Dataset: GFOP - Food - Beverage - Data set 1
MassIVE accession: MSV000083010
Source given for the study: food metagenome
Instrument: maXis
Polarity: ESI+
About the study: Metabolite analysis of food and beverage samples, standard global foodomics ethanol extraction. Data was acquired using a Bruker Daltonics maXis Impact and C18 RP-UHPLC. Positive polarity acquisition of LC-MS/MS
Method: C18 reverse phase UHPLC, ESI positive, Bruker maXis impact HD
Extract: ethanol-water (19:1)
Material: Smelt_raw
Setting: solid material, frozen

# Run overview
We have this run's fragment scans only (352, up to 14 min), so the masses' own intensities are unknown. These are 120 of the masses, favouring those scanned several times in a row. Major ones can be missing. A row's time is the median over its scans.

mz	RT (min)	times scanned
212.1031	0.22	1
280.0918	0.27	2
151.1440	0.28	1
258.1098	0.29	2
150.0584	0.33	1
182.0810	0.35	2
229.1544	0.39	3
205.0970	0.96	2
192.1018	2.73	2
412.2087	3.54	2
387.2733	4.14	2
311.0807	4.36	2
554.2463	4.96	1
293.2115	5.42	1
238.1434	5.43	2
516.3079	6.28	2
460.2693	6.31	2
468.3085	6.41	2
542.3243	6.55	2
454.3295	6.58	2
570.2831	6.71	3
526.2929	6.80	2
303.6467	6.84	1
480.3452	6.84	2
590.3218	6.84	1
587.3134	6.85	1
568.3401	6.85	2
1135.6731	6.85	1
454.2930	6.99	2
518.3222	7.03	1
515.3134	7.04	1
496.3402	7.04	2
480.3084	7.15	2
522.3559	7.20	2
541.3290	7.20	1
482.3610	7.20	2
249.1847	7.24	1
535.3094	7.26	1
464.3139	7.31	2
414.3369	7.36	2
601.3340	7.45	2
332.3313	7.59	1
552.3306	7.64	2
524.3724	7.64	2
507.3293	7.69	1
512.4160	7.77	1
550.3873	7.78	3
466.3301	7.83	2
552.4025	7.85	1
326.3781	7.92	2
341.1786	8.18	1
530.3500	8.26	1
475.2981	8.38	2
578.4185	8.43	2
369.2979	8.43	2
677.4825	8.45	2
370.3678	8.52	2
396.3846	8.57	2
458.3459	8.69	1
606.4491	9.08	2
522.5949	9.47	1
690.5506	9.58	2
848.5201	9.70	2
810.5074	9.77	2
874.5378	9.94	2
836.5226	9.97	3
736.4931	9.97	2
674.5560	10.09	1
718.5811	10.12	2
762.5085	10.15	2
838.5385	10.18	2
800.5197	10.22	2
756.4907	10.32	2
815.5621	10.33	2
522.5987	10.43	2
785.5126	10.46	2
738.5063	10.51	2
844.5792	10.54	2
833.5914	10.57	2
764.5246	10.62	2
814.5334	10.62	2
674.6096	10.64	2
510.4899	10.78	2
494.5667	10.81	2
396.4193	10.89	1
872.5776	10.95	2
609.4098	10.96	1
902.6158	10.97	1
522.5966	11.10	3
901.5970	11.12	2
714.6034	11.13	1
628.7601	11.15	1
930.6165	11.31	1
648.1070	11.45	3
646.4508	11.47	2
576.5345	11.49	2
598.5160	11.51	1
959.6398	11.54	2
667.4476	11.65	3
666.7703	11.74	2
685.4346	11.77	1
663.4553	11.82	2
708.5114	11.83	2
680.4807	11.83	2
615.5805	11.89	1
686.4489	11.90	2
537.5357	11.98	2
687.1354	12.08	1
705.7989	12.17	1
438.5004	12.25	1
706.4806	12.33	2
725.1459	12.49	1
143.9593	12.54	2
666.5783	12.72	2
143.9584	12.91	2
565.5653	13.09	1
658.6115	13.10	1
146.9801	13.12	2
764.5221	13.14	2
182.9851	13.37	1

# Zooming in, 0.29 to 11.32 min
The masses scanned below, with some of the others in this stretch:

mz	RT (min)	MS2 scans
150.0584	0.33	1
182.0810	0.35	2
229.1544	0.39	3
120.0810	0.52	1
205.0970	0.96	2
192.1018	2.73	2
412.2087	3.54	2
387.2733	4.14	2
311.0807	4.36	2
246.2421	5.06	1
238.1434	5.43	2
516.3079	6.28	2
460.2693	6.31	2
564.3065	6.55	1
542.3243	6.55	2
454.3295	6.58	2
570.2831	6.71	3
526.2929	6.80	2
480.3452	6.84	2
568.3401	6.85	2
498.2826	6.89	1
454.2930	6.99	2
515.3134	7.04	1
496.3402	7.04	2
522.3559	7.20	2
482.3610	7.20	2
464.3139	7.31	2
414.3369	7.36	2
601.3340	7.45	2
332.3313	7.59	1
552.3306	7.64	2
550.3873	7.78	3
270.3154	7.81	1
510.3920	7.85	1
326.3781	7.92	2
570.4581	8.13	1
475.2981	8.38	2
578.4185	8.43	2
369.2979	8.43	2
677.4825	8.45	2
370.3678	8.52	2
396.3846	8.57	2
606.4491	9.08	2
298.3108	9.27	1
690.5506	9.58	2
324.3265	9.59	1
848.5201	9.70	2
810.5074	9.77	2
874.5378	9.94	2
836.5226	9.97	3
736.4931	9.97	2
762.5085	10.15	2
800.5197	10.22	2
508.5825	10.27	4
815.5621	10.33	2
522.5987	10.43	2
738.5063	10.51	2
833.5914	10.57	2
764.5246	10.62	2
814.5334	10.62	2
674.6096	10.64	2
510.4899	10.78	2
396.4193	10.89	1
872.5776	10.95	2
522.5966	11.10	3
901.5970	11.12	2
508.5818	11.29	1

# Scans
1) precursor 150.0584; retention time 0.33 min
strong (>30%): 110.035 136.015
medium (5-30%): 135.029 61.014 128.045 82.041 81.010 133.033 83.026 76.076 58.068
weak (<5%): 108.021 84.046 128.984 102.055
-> Ion formula probably C5H12NO2S+. Much of the strong signal is not assigned to this ion.

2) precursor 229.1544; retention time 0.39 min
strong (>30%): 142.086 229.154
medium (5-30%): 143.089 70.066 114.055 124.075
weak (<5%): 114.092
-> [M]+ of C11H21N2O3; best candidate, uncertain: Tmap, CC(C(=O)N1CCCC1C(=O)[O-])[N+](C)(C)C.
Candidates, with the chance of each:
Tmap, CC(C(=O)N1CCCC1C(=O)[O-])[N+](C)(C)C as [M]+ (69%)
C[N+](C)(C)CCC(=O)N1CCCC1C(=O)O as [M]+ (in silico) (3%)
something else (28%)
Assigned peaks:
70.066 C4H8N+
114.055 C5H8NO2+
114.092 C6H12NO+
124.075 C7H10NO+
142.086 C7H12NO2+ (C4H9NO lost)
229.154 C11H21N2O3+ (precursor)

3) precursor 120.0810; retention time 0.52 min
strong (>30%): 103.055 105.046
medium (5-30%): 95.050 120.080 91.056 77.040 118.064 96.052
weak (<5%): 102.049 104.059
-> Ion formula C8H10N+; adduct and structure open. This scan alone may not settle the call.

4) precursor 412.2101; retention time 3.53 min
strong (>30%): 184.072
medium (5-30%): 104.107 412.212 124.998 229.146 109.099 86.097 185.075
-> Ion formula C17H35NO8P+; adduct and structure open. This scan alone may not settle the call.

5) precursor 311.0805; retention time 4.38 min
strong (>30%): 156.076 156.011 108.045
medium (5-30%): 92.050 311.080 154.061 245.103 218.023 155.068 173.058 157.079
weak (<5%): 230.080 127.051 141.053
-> Likely Sulfadimethoxine, COc1cc(NS(=O)(=O)c2ccc(N)cc2)nc(OC)n1 (C12H14N4O4S, [M+H]+).
Candidates for C12H14N4O4S [M+H]+, with the chance of each:
Sulfadimethoxine, COc1cc(NS(=O)(=O)c2ccc(N)cc2)nc(OC)n1 (79%)
sulphamoprine, COc1cc(OC)nc(NS(=O)(=O)c2ccc(N)cc2)n1 (9%)
Sulfadoxine, COc1ncnc(NS(=O)(=O)c2ccc(N)cc2)c1OC (5%)
something else (7%)
Assigned peaks:
92.050 C6H6N+ from *c1ccc(N)cc1
108.045 C6H6NO+
127.051 C5H7N2O2+
154.061 C6H8N3O2+ from *Nc1cc(OC)nc(OC)n1
156.011 C6H6NO2S+ from *S(=O)(=O)c1ccc(N)cc1
156.076 C6H10N3O2+ from *Nc1cc(OC)nc(OC)n1
218.023 C6H8N3O4S+ from *S(=O)(=O)Nc1cc(OC)nc(OC)n1
245.103 C12H13N4O2+ (H2O2S lost)
311.080 C12H15N4O4S+ (precursor)

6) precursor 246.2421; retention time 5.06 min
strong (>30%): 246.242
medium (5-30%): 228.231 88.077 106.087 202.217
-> Ion formula C14H32NO2+; adduct and structure open. This scan alone may not settle the call.

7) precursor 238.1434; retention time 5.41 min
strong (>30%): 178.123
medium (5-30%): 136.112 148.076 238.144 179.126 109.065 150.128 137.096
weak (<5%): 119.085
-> C13H20NO3+; most likely C13H19NO3 as [M+H]+. No structure assigned.
Assigned peaks:
109.065 C7H9O+
119.085 C9H11+
136.112 C9H14N+
137.096 C9H13O+
148.076 C9H10NO+ (C4H10O2 lost)
150.128 C10H16N+ (C3H4O3 lost)
178.123 C11H16NO+ (C2H4O2 lost)
238.144 C13H20NO3+ (precursor)

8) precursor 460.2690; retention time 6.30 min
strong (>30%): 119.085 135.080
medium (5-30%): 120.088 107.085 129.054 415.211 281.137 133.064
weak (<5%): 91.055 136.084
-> Small ions: 119.085 C9H11+, 107.085 C8H11+. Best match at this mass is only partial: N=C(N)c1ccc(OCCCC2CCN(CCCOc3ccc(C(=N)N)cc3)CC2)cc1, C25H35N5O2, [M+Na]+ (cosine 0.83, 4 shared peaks).

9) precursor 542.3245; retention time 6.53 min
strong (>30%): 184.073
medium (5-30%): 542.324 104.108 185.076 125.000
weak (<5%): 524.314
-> Level 3: LPC 20:5 | C28H48NO7P | [M+H]+.
Assigned peaks:
104.108 C5H14NO+
125.000 C2H6O4P+
524.314 C28H47NO6P+ (H2O lost)
542.324 C28H49NO7P+ (precursor)

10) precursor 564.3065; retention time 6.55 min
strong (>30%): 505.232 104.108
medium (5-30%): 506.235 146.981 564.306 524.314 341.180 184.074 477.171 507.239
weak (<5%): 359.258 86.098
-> Elutes with scan 9, and together they fit one molecule, C28H48NO7P, as [M+H]+ there and [M+Na]+ here. Likely the lipid LPC 20:5 (C28H48NO7P, [M+Na]+).
Assigned peaks:
104.108 C5H14NO+
146.981 C2H5NaO4P+
359.258 C23H35O3+
505.232 C25H39NaO7P+ (C3H9N lost)
524.314 C28H47NO6P+ (HNaO lost)
564.306 C28H48NNaO7P+ (precursor)

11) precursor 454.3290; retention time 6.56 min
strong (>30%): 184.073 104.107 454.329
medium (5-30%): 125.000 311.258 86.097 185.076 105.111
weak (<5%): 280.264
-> Likely the lipid LPC O-14:0 (C22H48NO6P, [M+H]+).
Assigned peaks:
86.097 C5H12N+
104.107 C5H14NO+
125.000 C2H6O4P+
311.258 C19H35O3+
454.329 C22H49NO6P+ (precursor)

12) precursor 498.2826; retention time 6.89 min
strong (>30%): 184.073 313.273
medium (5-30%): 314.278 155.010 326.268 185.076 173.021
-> Tentatively the lipid LPS 16:0 (C22H44NO9P, [M+H]+).
Assigned peaks:
155.010 C3H8O5P+
173.021 C3H10O6P+
313.273 C19H37O3+
326.268 C19H36NO3+

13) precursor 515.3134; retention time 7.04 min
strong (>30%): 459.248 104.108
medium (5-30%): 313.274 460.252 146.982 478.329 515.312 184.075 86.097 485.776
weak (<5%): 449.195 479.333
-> Small ions: 104.108 C5H14NO+, 86.097 C5H12N+. Often a marker: 104.108 (choline); isomers are possible.

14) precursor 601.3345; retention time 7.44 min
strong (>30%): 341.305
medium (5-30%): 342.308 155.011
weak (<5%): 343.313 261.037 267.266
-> Likely the lipid LPI 18:0 (C27H53O12P, [M+H]+).
Assigned peaks:
155.011 C3H8O5P+
261.037 C6H14O9P+
341.305 C21H41O3+

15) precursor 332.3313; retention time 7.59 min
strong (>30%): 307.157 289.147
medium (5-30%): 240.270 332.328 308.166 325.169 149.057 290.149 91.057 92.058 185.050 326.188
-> Ion formula probably C23H42N+. Much of the strong signal is not assigned to this ion.

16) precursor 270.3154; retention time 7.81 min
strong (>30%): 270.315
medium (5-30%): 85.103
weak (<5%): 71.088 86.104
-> Ion formula C18H40N+; adduct and structure open.

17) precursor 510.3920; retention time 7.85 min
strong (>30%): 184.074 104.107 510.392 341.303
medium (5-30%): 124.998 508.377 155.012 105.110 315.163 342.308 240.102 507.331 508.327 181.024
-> C26H57NO6P+; most likely C26H56NO6P as [M+H]+. No structure assigned. Class: Glycerophospholipids. This scan alone may not settle the call.
Assigned peaks:
104.107 C5H14NO+
510.392 C26H57NO6P+ (precursor)

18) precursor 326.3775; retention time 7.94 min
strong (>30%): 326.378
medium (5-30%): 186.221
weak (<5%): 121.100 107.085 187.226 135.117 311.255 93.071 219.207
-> Ion formula probably C22H48N+.

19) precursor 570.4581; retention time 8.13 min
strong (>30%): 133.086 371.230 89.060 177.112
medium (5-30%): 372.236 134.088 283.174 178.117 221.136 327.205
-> C29H64NO9+; most likely C29H60O9 as [M+NH4]+. No structure assigned. This scan alone may not settle the call.
Candidates for C29H60O9 [M+NH4]+, with the chance of each:
CCCCCCCCCCCCCOCCOCCOCCOCCOCCOCCOCCOCCO (13%)
CC(C)CCCCCCCCCCOCCOCCOCCOCCOCCOCCOCCOCCO (4%)
something else (83%)
Assigned peaks:
89.060 C4H9O2+
133.086 C6H13O3+
177.112 C8H17O4+
371.230 C16H35O9+

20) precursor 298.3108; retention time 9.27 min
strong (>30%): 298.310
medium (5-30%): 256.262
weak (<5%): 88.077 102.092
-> C19H40NO+; most likely C19H39NO as [M+H]+. No structure assigned.
Candidates for C19H39NO [M+H]+, with the chance of each:
Hexadecanoic acid propylamide, CCCCCCCCCCCCCCCC(=O)NCCC (23%)
Palmitoylisopropylamide, CCCCCCCCCCCCCCCC(=O)NC(C)C (13%)
something else (64%)
Assigned peaks:
102.092 C5H12NO+
256.262 C16H34NO+ (C3H6 lost)
298.310 C19H40NO+ (precursor)

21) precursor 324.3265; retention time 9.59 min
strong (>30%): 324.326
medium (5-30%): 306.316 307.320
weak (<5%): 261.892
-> C21H42NO+; most likely C21H41NO as [M+H]+. No structure assigned.
Assigned peaks:
306.316 C21H40N+ (H2O lost)
324.326 C21H42NO+ (precursor)

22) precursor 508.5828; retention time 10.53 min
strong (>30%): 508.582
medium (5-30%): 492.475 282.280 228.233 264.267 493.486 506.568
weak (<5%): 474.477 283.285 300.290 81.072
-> Ion formula probably C35H74N+. This scan alone may not settle the call.

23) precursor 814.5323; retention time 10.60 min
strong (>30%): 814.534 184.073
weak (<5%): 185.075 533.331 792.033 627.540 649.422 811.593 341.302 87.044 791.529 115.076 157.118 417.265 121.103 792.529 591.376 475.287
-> Ion formula probably C45H78NNaO8P+. This ion alone may not settle the call.
Assigned peaks:
87.044 C4H7O2+
115.076 C6H11O2+
417.265 C25H37O5+
814.534 C45H78NNaO8P+ (precursor)

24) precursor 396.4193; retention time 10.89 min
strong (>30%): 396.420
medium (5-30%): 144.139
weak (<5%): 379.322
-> Ion formula C26H54NO+; adduct and structure open.
Candidates for C26H53NO [M+H]+, with the chance of each:
N-octadecyloctanamide, CCCCCCCCCCCCCCCCCCNC(=O)CCCCCCC (20%)
CCCCCCCCCCCCCCCCCCNC(=O)C(CCC)CCC (in silico) (4%)
something else (76%)
Assigned peaks:
144.139 C8H18NO+
396.420 C26H54NO+ (precursor)

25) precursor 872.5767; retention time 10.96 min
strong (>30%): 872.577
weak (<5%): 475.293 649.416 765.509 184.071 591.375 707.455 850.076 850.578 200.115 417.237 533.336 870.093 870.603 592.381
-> Ion formula probably C50H83NO9P+. This scan alone may not settle the call.

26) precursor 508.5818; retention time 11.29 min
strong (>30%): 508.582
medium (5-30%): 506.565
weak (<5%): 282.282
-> Ion formula C35H74N+; adduct and structure open. This scan alone may not settle the call.

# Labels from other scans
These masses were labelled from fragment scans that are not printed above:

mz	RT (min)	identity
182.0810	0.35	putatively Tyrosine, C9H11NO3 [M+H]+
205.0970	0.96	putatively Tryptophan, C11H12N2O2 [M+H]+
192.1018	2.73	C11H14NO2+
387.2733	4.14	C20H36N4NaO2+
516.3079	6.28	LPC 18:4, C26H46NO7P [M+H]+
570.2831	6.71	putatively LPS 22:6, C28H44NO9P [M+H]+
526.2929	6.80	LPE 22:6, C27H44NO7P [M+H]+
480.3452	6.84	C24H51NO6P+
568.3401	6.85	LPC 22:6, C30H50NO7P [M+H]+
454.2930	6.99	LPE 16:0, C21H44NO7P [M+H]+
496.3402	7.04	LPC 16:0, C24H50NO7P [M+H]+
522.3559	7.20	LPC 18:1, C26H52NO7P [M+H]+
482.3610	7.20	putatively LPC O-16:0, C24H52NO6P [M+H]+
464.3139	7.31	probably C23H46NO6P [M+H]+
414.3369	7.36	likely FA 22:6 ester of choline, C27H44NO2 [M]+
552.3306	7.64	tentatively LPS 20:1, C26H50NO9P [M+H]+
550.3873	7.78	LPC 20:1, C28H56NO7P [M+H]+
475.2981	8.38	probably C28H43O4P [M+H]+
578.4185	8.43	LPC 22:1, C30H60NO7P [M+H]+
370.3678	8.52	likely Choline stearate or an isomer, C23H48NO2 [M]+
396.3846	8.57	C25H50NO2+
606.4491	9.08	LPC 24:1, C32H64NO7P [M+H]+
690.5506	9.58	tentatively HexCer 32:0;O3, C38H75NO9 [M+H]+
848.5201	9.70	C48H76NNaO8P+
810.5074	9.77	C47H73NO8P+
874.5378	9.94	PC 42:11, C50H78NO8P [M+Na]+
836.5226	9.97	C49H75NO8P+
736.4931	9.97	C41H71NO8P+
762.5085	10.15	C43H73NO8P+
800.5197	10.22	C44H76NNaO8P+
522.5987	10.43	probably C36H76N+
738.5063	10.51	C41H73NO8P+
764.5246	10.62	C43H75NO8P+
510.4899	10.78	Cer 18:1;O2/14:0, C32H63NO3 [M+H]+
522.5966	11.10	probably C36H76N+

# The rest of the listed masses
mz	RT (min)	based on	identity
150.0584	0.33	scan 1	tentatively C5H12NO2S+ (the spectrum may be mixed)
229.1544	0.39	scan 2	tentatively Tmap, C11H21N2O3 [M]+
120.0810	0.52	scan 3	probably C8H10N+
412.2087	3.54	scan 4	probably C17H35NO8P+
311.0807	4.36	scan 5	likely Sulfadimethoxine, C12H14N4O4S [M+H]+, often an added standard
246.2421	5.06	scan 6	probably C14H32NO2+
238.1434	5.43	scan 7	probably C13H19NO3 [M+H]+
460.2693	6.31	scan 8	unknown
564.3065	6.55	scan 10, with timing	probably [M+Na]+ of the molecule that gives 542.3243 (LPC 20:5)
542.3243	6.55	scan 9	LPC 20:5, C28H48NO7P [M+H]+
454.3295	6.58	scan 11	likely LPC O-14:0, C22H48NO6P [M+H]+
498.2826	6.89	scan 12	tentatively LPS 16:0, C22H44NO9P [M+H]+
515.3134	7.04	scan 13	unknown
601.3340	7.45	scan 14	likely LPI 18:0, C27H53O12P [M+H]+
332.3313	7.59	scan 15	tentatively C23H42N+ (the spectrum may be mixed)
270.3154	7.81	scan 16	probably C18H40N+
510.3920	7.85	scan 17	probably C26H56NO6P [M+H]+
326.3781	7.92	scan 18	tentatively C22H48N+
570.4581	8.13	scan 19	probably C29H60O9 [M+NH4]+
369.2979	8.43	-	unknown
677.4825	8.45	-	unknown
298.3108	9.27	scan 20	probably C19H39NO [M+H]+
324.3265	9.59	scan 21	probably C21H41NO [M+H]+
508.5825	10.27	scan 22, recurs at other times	tentatively C35H74N+ (perhaps background, or a peak's tail)
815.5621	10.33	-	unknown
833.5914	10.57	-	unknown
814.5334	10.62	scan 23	tentatively C45H78NNaO8P+
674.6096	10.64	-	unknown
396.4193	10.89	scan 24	C26H54NO+
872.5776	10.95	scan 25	tentatively C50H83NO9P+
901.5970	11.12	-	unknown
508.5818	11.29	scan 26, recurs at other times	probably C35H74N+ (perhaps background, or a peak's tail)

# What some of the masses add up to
- At 6.55 min, 2 masses probably come from one molecule, LPC 20:5 (C28H48NO7P): 542.3243 [M+H]+ and 564.3065 [M+Na]+.